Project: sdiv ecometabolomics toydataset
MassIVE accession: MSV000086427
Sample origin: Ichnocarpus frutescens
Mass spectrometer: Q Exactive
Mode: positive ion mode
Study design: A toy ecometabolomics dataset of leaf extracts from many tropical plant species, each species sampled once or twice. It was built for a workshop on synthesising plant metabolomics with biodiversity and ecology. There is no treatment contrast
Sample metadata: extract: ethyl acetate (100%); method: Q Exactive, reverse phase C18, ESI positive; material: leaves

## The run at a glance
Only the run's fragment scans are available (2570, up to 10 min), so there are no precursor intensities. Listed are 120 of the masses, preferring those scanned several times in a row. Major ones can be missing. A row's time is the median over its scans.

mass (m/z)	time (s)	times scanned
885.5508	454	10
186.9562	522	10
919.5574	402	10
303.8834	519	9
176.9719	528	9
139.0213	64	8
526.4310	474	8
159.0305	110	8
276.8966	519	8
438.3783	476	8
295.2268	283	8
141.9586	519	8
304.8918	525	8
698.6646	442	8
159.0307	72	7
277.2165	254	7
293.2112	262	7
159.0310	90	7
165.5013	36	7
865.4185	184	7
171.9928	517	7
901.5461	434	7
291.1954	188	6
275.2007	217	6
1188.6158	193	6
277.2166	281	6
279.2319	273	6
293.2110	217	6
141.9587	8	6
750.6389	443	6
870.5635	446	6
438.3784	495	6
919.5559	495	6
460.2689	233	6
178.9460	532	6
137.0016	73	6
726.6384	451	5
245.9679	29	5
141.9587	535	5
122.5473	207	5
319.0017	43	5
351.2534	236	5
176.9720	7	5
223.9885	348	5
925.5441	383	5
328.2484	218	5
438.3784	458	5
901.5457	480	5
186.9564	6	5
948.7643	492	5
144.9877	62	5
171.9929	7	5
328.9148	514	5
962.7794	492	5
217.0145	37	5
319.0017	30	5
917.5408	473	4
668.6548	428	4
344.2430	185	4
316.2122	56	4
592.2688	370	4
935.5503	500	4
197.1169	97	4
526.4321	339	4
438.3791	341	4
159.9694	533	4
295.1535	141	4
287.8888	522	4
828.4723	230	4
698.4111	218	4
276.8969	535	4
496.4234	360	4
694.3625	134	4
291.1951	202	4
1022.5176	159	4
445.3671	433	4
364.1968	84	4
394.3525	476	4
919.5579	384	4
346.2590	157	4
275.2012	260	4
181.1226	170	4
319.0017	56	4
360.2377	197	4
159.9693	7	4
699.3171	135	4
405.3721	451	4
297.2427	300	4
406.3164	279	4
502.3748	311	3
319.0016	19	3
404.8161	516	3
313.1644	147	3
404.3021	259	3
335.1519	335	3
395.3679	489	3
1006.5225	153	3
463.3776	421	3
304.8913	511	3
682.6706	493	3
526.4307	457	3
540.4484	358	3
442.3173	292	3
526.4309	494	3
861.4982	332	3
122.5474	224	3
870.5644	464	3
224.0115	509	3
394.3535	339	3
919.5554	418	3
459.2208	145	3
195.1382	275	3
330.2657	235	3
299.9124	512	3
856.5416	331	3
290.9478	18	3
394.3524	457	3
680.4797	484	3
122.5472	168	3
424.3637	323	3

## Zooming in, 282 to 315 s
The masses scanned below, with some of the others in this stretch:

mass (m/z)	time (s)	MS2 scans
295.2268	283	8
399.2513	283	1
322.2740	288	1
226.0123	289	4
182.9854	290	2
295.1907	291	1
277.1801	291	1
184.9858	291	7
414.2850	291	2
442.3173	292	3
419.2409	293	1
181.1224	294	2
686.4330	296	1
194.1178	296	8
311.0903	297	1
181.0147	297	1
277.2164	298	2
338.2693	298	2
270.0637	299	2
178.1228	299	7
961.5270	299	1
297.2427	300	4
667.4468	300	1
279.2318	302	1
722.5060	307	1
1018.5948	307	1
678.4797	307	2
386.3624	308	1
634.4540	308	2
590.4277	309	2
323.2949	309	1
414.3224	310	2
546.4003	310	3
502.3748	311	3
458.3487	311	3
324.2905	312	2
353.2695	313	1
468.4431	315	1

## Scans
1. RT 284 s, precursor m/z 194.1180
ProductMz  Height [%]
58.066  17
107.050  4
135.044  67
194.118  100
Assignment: Likely formula C11H16NO2 ([M]+, ion C11H16NO2+). Confidence 0.88.
Peak assignments:
- 58.066 C3H8N+
- 107.050 C7H7O+ (loss of C4H9NO)
- 135.044 C8H7O2+ (loss of C3H9N)
- 194.118 precursor
Chance of each structure for C11H16NO2 [M]+:
- 57% (4-carboxyphenyl)methyl-trimethylazanium, C[N+](C)(C)Cc1ccc(C(=O)O)cc1
- 6% (3-carboxyphenyl)methyl-trimethylazanium, C[N+](C)(C)Cc1cccc(C(=O)O)c1
- 37% other

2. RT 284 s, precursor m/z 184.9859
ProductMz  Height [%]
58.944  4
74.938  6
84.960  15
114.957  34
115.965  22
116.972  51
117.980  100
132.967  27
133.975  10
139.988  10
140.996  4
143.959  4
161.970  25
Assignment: Reads as inorganic or metal-containing ion. Confidence 0.80.

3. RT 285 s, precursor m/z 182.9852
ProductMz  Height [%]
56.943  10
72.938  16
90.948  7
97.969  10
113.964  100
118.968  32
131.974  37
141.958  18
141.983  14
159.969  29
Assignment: Reads as inorganic or metal-containing ion. Confidence 0.80.

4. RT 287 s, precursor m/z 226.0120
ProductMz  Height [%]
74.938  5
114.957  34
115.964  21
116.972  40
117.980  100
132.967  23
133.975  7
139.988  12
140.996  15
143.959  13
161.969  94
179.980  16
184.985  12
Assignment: Reads as inorganic or metal-containing ion. Confidence 0.80.

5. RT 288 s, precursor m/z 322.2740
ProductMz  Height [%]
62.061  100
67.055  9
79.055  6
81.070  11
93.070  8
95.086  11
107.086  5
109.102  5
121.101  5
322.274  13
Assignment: Tentatively the lipid NAE 18:3 (C20H35NO2, [M+H]+). Confidence 0.98.
Peak assignments:
- 62.061 C2H8NO+
- 67.055 C5H7+
- 79.055 C6H7+
- 81.070 C6H9+
- 93.070 C7H9+
- 95.086 C7H11+
- 107.086 C8H11+
- 109.102 C8H13+
- 121.101 C9H13+
- 322.274 precursor

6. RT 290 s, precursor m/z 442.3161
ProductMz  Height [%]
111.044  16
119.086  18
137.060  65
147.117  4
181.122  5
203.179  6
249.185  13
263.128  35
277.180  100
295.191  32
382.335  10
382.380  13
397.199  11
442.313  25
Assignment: Tentative composition C24H44NO6+. This scan alone may not settle the call.

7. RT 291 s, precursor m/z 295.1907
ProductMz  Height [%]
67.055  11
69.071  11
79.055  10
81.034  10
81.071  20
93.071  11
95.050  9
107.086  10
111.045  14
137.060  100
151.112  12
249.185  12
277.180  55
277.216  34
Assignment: Likely formula C17H26O4 ([M+H]+, ion C17H27O4+). Confidence 0.81.
Peak assignments:
- 67.055 C5H7+
- 69.071 C5H9+
- 79.055 C6H7+
- 81.034 C5H5O+
- 81.071 C6H9+
- 93.071 C7H9+
- 95.050 C6H7O+
- 107.086 C8H11+
- 111.045 C6H7O2+
- 137.060 C8H9O2+
- 151.112 C10H15O+
- 249.185 C16H25O2+ (loss of CH2O2)
- 277.180 C17H25O3+ (loss of H2O)

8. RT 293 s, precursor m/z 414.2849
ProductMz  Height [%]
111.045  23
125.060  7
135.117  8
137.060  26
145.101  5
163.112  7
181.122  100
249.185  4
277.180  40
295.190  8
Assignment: Tentative composition C22H40NO6+. Confidence 0.78.
Peak assignments:
- 111.045 C6H7O2+
- 125.060 C7H9O2+
- 135.117 C10H15+
- 137.060 C8H9O2+
- 145.101 C11H13+
- 163.112 C11H15O+
- 181.122 C11H17O2+
- 249.185 C16H25O2+
- 295.190 C17H27O4+

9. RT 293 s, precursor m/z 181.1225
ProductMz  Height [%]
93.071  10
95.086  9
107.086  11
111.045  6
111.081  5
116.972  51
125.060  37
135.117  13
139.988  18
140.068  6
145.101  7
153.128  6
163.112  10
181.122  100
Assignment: Likely formula C11H16O2 ([M+H]+, ion C11H17O2+). Confidence 0.95.
Peak assignments:
- 93.071 C7H9+ (loss of C4H8O2)
- 95.086 C7H11+ (loss of C4H6O2)
- 107.086 C8H11+ (loss of C3H6O2)
- 111.045 C6H7O2+ (loss of C5H10)
- 111.081 C7H11O+ (loss of C4H6O)
- 125.060 C7H9O2+ (loss of C4H8)
- 135.117 C10H15+ (loss of CH2O2)
- 145.101 C11H13+ (loss of 2 H2O)
- 153.128 C10H17O+ (loss of CO)
- 163.112 C11H15O+ (loss of H2O)
- 181.122 precursor

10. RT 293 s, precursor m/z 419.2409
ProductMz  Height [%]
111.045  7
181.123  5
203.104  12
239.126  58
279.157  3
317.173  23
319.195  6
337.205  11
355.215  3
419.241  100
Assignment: Tentative composition C22H36NaO6+. Confidence 0.60.
Peak assignments:
- 111.045 C6H7O2+
- 181.123 C11H17O2+
- 203.104 C11H16NaO2+
- 239.126 C11H20NaO4+
- 279.157 C14H24NaO4+
- 317.173 C17H26NaO4+
- 419.241 precursor

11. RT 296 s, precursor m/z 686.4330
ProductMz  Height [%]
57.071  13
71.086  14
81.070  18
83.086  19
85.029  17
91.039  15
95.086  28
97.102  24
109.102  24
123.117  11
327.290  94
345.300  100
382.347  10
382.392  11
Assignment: Tentative composition C32H64NO14+.
Peak assignments:
- 57.071 C4H9+
- 71.086 C5H11+
- 81.070 C6H9+
- 83.086 C6H11+
- 85.029 C4H5O2+
- 91.039 C3H7O3+
- 95.086 C7H11+
- 97.102 C7H13+
- 109.102 C8H13+
- 123.117 C9H15+
- 327.290 C20H39O3+
- 345.300 C20H41O4+

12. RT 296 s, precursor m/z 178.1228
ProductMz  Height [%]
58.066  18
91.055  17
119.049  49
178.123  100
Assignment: Composition C11H16NO+; not identified further. Confidence 1.00. Likely class: Benzene and substituted derivatives.
Peak assignments:
- 58.066 C3H8N+
- 91.055 C7H7+ (loss of C4H9NO)
- 119.049 C8H7O+ (loss of C3H9N)
- 178.123 precursor
Chance of each structure for C11H16NO [M]+:
- 34% (3-formylphenyl)methyl-trimethylazanium, C[N+](C)(C)Cc1cccc(C=O)c1
- 27% (2-formylphenyl)methyl-trimethylazanium, C[N+](C)(C)Cc1ccccc1C=O
- 16% trimethyl(phenacyl)azanium, C[N+](C)(C)CC(=O)c1ccccc1
- 4% (4-formylphenyl)methyl-trimethylazanium, C[N+](C)(C)Cc1ccc(C=O)cc1
- 19% other

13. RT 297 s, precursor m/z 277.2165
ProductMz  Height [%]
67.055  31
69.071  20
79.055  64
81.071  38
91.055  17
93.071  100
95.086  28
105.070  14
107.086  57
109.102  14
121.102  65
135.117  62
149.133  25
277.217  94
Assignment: Composition C18H29O2+; not identified further. Confidence 1.00.
Peak assignments:
- 67.055 C5H7+
- 69.071 C5H9+
- 79.055 C6H7+
- 81.071 C6H9+
- 91.055 C7H7+
- 93.071 C7H9+
- 95.086 C7H11+
- 105.070 C8H9+
- 107.086 C8H11+
- 109.102 C8H13+
- 121.102 C9H13+
- 135.117 C10H15+
- 149.133 C11H17+
- 277.217 precursor

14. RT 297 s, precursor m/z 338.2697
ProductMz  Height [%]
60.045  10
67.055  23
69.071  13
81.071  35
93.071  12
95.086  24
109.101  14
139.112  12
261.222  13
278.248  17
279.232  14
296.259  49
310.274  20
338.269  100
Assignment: Composition C20H36NO3+; not identified further. Confidence 1.00.
Peak assignments:
- 60.045 C2H6NO+
- 67.055 C5H7+
- 69.071 C5H9+
- 81.071 C6H9+
- 93.071 C7H9+
- 95.086 C7H11+
- 109.101 C8H13+
- 139.112 C9H15O+
- 261.222 C18H29O+ (loss of C2H7NO2)
- 278.248 C18H32NO+ (loss of C2H4O2)
- 279.232 C18H31O2+ (loss of C2H5NO)
- 296.259 C18H34NO2+ (loss of C2H2O)
- 310.274 C19H36NO2+ (loss of CO)
- 338.269 precursor

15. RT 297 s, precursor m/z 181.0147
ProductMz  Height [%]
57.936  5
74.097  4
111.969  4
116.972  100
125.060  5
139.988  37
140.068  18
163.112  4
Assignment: Reads as inorganic or metal-containing ion. Confidence 0.80.

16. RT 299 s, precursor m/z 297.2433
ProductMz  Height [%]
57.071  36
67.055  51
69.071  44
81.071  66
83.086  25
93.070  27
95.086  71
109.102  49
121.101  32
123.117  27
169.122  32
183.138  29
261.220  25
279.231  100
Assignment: Composition C18H33O3+; not identified further. Confidence 1.00.
Peak assignments:
- 57.071 C4H9+
- 67.055 C5H7+
- 69.071 C5H9+
- 81.071 C6H9+
- 83.086 C6H11+
- 93.070 C7H9+
- 95.086 C7H11+
- 109.102 C8H13+
- 121.101 C9H13+
- 123.117 C9H15+
- 169.122 C10H17O2+
- 183.138 C11H19O2+
- 261.220 C18H29O+ (loss of 2 H2O)
- 279.231 C18H31O2+ (loss of H2O)

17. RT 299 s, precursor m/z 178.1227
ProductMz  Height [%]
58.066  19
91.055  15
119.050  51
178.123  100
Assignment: Composition C11H16NO+; not identified further. Confidence 1.00. Likely class: Benzene and substituted derivatives.
Peak assignments:
- 58.066 C3H8N+
- 91.055 C7H7+ (loss of C4H9NO)
- 119.050 C8H7O+ (loss of C3H9N)
- 178.123 precursor
Chance of each structure for C11H16NO [M]+:
- 34% (3-formylphenyl)methyl-trimethylazanium, C[N+](C)(C)Cc1cccc(C=O)c1
- 27% (2-formylphenyl)methyl-trimethylazanium, C[N+](C)(C)Cc1ccccc1C=O
- 16% trimethyl(phenacyl)azanium, C[N+](C)(C)CC(=O)c1ccccc1
- 4% (4-formylphenyl)methyl-trimethylazanium, C[N+](C)(C)Cc1ccc(C=O)cc1
- 19% other

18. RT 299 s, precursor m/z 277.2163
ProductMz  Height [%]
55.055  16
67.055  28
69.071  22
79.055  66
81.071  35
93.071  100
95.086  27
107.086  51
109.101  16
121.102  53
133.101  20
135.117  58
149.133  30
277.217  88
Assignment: Composition C18H29O2+; not identified further. Confidence 1.00. Likely class: Fatty Acyls.
Peak assignments:
- 55.055 C4H7+
- 67.055 C5H7+
- 69.071 C5H9+
- 79.055 C6H7+
- 81.071 C6H9+
- 93.071 C7H9+
- 95.086 C7H11+
- 107.086 C8H11+
- 109.101 C8H13+
- 121.102 C9H13+
- 133.101 C10H13+
- 135.117 C10H15+
- 149.133 C11H17+
- 277.217 precursor

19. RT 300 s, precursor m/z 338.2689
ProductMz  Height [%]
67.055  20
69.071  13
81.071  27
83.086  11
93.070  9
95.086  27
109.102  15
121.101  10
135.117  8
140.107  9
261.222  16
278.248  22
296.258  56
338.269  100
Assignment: Composition C20H36NO3+; not identified further. Confidence 0.99.
Peak assignments:
- 67.055 C5H7+
- 69.071 C5H9+
- 81.071 C6H9+
- 83.086 C6H11+
- 93.070 C7H9+
- 95.086 C7H11+
- 109.102 C8H13+
- 121.101 C9H13+
- 135.117 C10H15+
- 140.107 C8H14NO+
- 261.222 C18H29O+ (loss of C2H7NO2)
- 278.248 C18H32NO+ (loss of C2H4O2)
- 296.258 C18H34NO2+ (loss of C2H2O)
- 338.269 precursor

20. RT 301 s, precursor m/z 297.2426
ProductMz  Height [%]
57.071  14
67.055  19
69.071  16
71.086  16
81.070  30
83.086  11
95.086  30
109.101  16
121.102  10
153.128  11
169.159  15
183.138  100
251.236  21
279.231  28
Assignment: Composition C18H33O3+; not identified further. Confidence 1.00.
Peak assignments:
- 57.071 C4H9+
- 67.055 C5H7+
- 69.071 C5H9+
- 71.086 C5H11+
- 81.070 C6H9+
- 83.086 C6H11+
- 95.086 C7H11+
- 109.101 C8H13+
- 121.102 C9H13+
- 153.128 C10H17O+
- 169.159 C11H21O+
- 183.138 C11H19O2+
- 251.236 C17H31O+ (loss of CH2O2)
- 279.231 C18H31O2+ (loss of H2O)

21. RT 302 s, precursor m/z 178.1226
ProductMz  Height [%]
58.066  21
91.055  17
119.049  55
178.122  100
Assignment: Composition C11H16NO+; not identified further. Confidence 1.00. Likely class: Benzene and substituted derivatives.
Peak assignments:
- 58.066 C3H8N+
- 91.055 C7H7+ (loss of C4H9NO)
- 119.049 C8H7O+ (loss of C3H9N)
- 178.122 precursor
Chance of each structure for C11H16NO [M]+:
- 34% (3-formylphenyl)methyl-trimethylazanium, C[N+](C)(C)Cc1cccc(C=O)c1
- 27% (2-formylphenyl)methyl-trimethylazanium, C[N+](C)(C)Cc1ccccc1C=O
- 16% trimethyl(phenacyl)azanium, C[N+](C)(C)CC(=O)c1ccccc1
- 4% (4-formylphenyl)methyl-trimethylazanium, C[N+](C)(C)Cc1ccc(C=O)cc1
- 19% other

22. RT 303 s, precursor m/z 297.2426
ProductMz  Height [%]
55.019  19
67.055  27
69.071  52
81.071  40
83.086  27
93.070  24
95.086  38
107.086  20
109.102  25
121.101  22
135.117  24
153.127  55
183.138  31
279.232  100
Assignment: Composition C18H33O3+; not identified further. Confidence 1.00.
Peak assignments:
- 55.019 C3H3O+
- 67.055 C5H7+
- 69.071 C5H9+
- 81.071 C6H9+
- 83.086 C6H11+
- 93.070 C7H9+
- 95.086 C7H11+
- 107.086 C8H11+
- 109.102 C8H13+
- 121.101 C9H13+
- 135.117 C10H15+
- 153.127 C10H17O+
- 183.138 C11H19O2+
- 279.232 C18H31O2+ (loss of H2O)

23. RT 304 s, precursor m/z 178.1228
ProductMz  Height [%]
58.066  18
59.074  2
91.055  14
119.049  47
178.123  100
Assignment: Composition C11H16NO+; not identified further. Confidence 1.00. Likely class: Benzene and substituted derivatives.
Peak assignments:
- 58.066 C3H8N+
- 91.055 C7H7+ (loss of C4H9NO)
- 119.049 C8H7O+ (loss of C3H9N)
- 178.123 precursor
Chance of each structure for C11H16NO [M]+:
- 34% (3-formylphenyl)methyl-trimethylazanium, C[N+](C)(C)Cc1cccc(C=O)c1
- 27% (2-formylphenyl)methyl-trimethylazanium, C[N+](C)(C)Cc1ccccc1C=O
- 16% trimethyl(phenacyl)azanium, C[N+](C)(C)CC(=O)c1ccccc1
- 4% (4-formylphenyl)methyl-trimethylazanium, C[N+](C)(C)Cc1ccc(C=O)cc1
- 19% other

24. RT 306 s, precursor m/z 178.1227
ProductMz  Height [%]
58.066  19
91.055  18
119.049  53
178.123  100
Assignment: Composition C11H16NO+; not identified further. Confidence 1.00. Likely class: Benzene and substituted derivatives.
Peak assignments:
- 58.066 C3H8N+
- 91.055 C7H7+ (loss of C4H9NO)
- 119.049 C8H7O+ (loss of C3H9N)
- 178.123 precursor
Chance of each structure for C11H16NO [M]+:
- 34% (3-formylphenyl)methyl-trimethylazanium, C[N+](C)(C)Cc1cccc(C=O)c1
- 27% (2-formylphenyl)methyl-trimethylazanium, C[N+](C)(C)Cc1ccccc1C=O
- 16% trimethyl(phenacyl)azanium, C[N+](C)(C)CC(=O)c1ccccc1
- 4% (4-formylphenyl)methyl-trimethylazanium, C[N+](C)(C)Cc1ccc(C=O)cc1
- 19% other

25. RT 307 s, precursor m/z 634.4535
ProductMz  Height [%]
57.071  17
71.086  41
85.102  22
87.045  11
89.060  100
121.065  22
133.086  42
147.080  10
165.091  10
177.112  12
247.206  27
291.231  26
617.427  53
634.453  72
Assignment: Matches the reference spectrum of Nonoxynol-9. Formula C33H60O10, ion [M+NH4]+, structure CCCCCCCCCc1ccc(OCCOCCOCCOCCOCCOCCOCCOCCOCCO)cc1. Belongs to Benzenoids / Phenol ethers.
Peak assignments:
- 57.071 C4H9+
- 71.086 C5H11+
- 85.102 C6H13+
- 87.045 C4H7O2+
- 89.060 C4H9O2+
- 121.065 C8H9O+
- 133.086 C6H13O3+
- 147.080 C10H11O+
- 165.091 C10H13O2+
- 177.112 C8H17O4+
- 247.206 C17H27O+
- 291.231 C19H31O2+
- 617.427 C33H61O10+ (loss of NH3)
- 634.453 precursor

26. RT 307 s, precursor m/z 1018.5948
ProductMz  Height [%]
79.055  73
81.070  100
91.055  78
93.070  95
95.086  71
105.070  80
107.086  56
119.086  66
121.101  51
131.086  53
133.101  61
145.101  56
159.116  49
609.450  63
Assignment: Small ions: 145.101 C11H13+, 133.101 C10H13+, 131.086 C10H11+, 121.101 C9H13+, 119.086 C9H11+, 107.086 C8H11+, 105.070 C8H9+, 95.086 C7H11+, 93.070 C7H9+, 91.055 C7H7+, 81.070 C6H9+, 79.055 C6H7+. No confident formula. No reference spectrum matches.

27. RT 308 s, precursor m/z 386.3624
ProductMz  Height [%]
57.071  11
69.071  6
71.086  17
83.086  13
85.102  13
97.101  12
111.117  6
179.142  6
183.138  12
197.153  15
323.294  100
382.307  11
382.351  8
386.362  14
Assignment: Composition C23H48NO3+; not identified further. Confidence 0.99.
Peak assignments:
- 57.071 C4H9+
- 69.071 C5H9+
- 71.086 C5H11+
- 83.086 C6H11+
- 85.102 C6H13+
- 97.101 C7H13+
- 111.117 C8H15+
- 179.142 C12H19O+
- 183.138 C11H19O2+
- 197.153 C12H21O2+
- 323.294 C21H39O2+
- 386.362 precursor

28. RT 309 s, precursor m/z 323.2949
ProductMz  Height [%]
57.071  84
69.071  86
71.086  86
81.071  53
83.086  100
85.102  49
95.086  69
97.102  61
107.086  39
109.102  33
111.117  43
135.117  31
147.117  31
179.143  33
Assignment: Level 3: related to the [M+H-H2O]+ ion of 16-hydroxypalmitic acid, O=C(O)CCCCCCCCCCCCCCCO, with +C5H8 (+68.0626 Da). Ion formula C21H39O2+. The scaffold is a hypothesis.
Peak assignments:
- 57.071 C4H9+
- 69.071 C5H9+
- 71.086 C5H11+
- 81.071 C6H9+
- 83.086 C6H11+
- 85.102 C6H13+
- 95.086 C7H11+
- 97.102 C7H13+
- 107.086 C8H11+
- 109.102 C8H13+
- 111.117 C8H15+
- 135.117 C10H15+
- 147.117 C11H15+
- 179.143 C12H19O+

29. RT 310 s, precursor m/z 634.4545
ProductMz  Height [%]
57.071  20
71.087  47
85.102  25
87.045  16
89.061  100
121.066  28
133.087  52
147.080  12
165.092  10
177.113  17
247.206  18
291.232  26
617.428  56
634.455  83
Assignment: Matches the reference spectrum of Nonoxynol-9. Formula C33H60O10, ion [M+NH4]+, structure CCCCCCCCCc1ccc(OCCOCCOCCOCCOCCOCCOCCOCCOCCO)cc1.
Peak assignments:
- 57.071 C4H9+
- 71.087 C5H11+
- 85.102 C6H13+
- 87.045 C4H7O2+
- 89.061 C4H9O2+
- 121.066 C8H9O+
- 133.087 C6H13O3+
- 147.080 C10H11O+
- 165.092 C10H13O2+
- 177.113 C8H17O4+
- 247.206 C17H27O+
- 291.232 C19H31O2+
- 617.428 C33H61O10+ (loss of NH3)
- 634.455 precursor

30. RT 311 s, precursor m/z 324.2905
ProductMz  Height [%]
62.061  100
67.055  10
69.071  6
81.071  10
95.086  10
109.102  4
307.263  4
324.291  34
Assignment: Lipid NAE 18:2 (C20H37NO2, [M+H]+); chains and positions are not fixed. Confidence 0.99.
Peak assignments:
- 62.061 C2H8NO+
- 67.055 C5H7+
- 69.071 C5H9+
- 81.071 C6H9+
- 95.086 C7H11+
- 109.102 C8H13+
- 307.263 C20H35O2+ (loss of NH3)
- 324.291 precursor

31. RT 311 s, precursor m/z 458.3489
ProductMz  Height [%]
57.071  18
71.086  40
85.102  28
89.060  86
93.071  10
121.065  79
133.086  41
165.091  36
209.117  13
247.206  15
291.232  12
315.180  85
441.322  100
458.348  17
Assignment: Tentatively CCCCCCC(C)(C)c1ccc(OCCOCCOCCOCCOCCO)cc1 or a related isomer (C25H44O6, [M+NH4]+). Confidence 0.52. Likely class: Benzene and substituted derivatives.
Peak assignments:
- 57.071 C4H9+
- 71.086 C5H11+
- 85.102 C6H13+
- 93.071 C7H9+
- 121.065 C8H9O+
- 165.091 C10H13O2+
- 209.117 C12H17O3+
- 247.206 C17H27O+
- 315.180 C16H27O6+
- 441.322 C25H45O6+ (loss of NH3)
- 458.348 precursor
Chance of each structure for C25H44O6 [M+NH4]+:
- 40% CCCCCCC(C)(C)c1ccc(OCCOCCOCCOCCOCCO)cc1
- 12% CCCCCCCCCc1ccc(OCCOCCOCCOCCOCCO)cc1
- 3% CCC(C)CCC(CC)c1ccc(OCCOCCOCCOCCOCCO)cc1
- 45% other

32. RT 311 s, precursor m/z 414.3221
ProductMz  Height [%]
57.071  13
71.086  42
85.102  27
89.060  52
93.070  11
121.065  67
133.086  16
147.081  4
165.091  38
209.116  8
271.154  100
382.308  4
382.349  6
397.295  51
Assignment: Composition C23H44NO5+; not identified further. Confidence 1.00.
Peak assignments:
- 57.071 C4H9+
- 71.086 C5H11+
- 85.102 C6H13+
- 93.070 C7H9+
- 121.065 C8H9O+
- 147.081 C10H11O+
- 165.091 C10H13O2+
- 209.116 C12H17O3+
- 271.154 C14H23O5+
- 397.295 C23H41O5+ (loss of NH3)

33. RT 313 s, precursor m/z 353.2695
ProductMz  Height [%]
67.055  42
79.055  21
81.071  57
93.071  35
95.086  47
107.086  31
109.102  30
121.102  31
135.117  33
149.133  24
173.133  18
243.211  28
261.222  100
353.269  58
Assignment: Lipid MG 18:3 (C21H36O4, [M+H]+); chains and positions are not fixed. Confidence 0.93.
Peak assignments:
- 67.055 C5H7+
- 79.055 C6H7+
- 81.071 C6H9+
- 93.071 C7H9+
- 95.086 C7H11+
- 107.086 C8H11+
- 109.102 C8H13+
- 121.102 C9H13+
- 135.117 C10H15+
- 149.133 C11H17+
- 173.133 C13H17+
- 243.211 C18H27+
- 261.222 C18H29O+ (loss of C3H8O3)
- 353.269 precursor

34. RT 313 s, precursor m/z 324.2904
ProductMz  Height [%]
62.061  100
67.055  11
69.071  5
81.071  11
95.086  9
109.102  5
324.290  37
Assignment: Lipid NAE 18:2 (C20H37NO2, [M+H]+); chains and positions are not fixed. Confidence 0.99.
Peak assignments:
- 62.061 C2H8NO+
- 67.055 C5H7+
- 69.071 C5H9+
- 81.071 C6H9+
- 95.086 C7H11+
- 109.102 C8H13+
- 324.290 precursor

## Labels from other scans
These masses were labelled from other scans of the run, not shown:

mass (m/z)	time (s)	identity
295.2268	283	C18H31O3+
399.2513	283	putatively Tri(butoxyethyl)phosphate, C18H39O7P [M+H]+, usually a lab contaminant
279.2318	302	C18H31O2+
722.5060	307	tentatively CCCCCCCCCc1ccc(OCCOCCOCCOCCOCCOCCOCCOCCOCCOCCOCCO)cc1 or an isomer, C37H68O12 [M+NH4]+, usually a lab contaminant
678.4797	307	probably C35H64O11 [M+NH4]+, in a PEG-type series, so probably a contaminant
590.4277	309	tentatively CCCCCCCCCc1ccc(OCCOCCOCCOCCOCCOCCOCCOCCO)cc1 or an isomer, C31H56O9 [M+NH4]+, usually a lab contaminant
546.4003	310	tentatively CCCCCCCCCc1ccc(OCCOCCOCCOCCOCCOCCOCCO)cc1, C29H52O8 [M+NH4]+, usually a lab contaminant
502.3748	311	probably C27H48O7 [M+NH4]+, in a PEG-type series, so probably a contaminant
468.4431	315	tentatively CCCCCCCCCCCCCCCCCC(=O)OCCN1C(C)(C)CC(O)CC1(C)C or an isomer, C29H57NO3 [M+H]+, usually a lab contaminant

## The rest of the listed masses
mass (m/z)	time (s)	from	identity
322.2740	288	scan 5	tentatively NAE 18:3, C20H35NO2 [M+H]+
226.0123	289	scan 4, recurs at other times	probably an inorganic or metal-containing ion (perhaps background, or a peak's tail)
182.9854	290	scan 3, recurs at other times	probably an inorganic or metal-containing ion (perhaps background, or a peak's tail)
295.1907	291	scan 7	probably C17H26O4 [M+H]+
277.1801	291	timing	probably [M+H-H2O]+ of the molecule that gives 295.1907 (C17H26O4)
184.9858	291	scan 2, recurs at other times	probably an inorganic or metal-containing ion (perhaps background, or a peak's tail)
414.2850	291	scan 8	tentatively C22H40NO6+
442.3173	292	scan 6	tentatively C24H44NO6+
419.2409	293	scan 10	tentatively C22H36NaO6+
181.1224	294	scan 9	probably C11H16O2 [M+H]+
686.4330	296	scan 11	tentatively C32H64NO14+
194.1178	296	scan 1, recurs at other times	probably C11H16NO2 [M]+ (perhaps background, or a peak's tail)
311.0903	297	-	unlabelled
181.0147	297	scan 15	probably an inorganic or metal-containing ion
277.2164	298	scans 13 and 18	C18H29O2+
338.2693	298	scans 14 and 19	C20H36NO3+
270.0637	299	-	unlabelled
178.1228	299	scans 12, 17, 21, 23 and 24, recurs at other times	C11H16NO+ (perhaps background, or a peak's tail)
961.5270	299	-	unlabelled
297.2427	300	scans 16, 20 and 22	C18H33O3+
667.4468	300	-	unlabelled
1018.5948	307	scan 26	unlabelled
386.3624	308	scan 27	C23H48NO3+
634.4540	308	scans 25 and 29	putatively Nonoxynol-9, C33H60O10 [M+NH4]+, usually a lab contaminant
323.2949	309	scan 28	C21H39O2+
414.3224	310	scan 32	C23H44NO5+, in a PEG-type series, so probably a contaminant
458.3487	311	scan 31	tentatively CCCCCCC(C)(C)c1ccc(OCCOCCOCCOCCOCCO)cc1 or an isomer, C25H44O6 [M+NH4]+, usually a lab contaminant
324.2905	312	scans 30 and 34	NAE 18:2, C20H37NO2 [M+H]+
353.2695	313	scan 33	MG 18:3, C21H36O4 [M+H]+

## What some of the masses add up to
- At 291 s, 2 masses probably come from one molecule, C17H26O4: 295.1907 [M+H]+ and 277.1801 [M+H-H2O]+.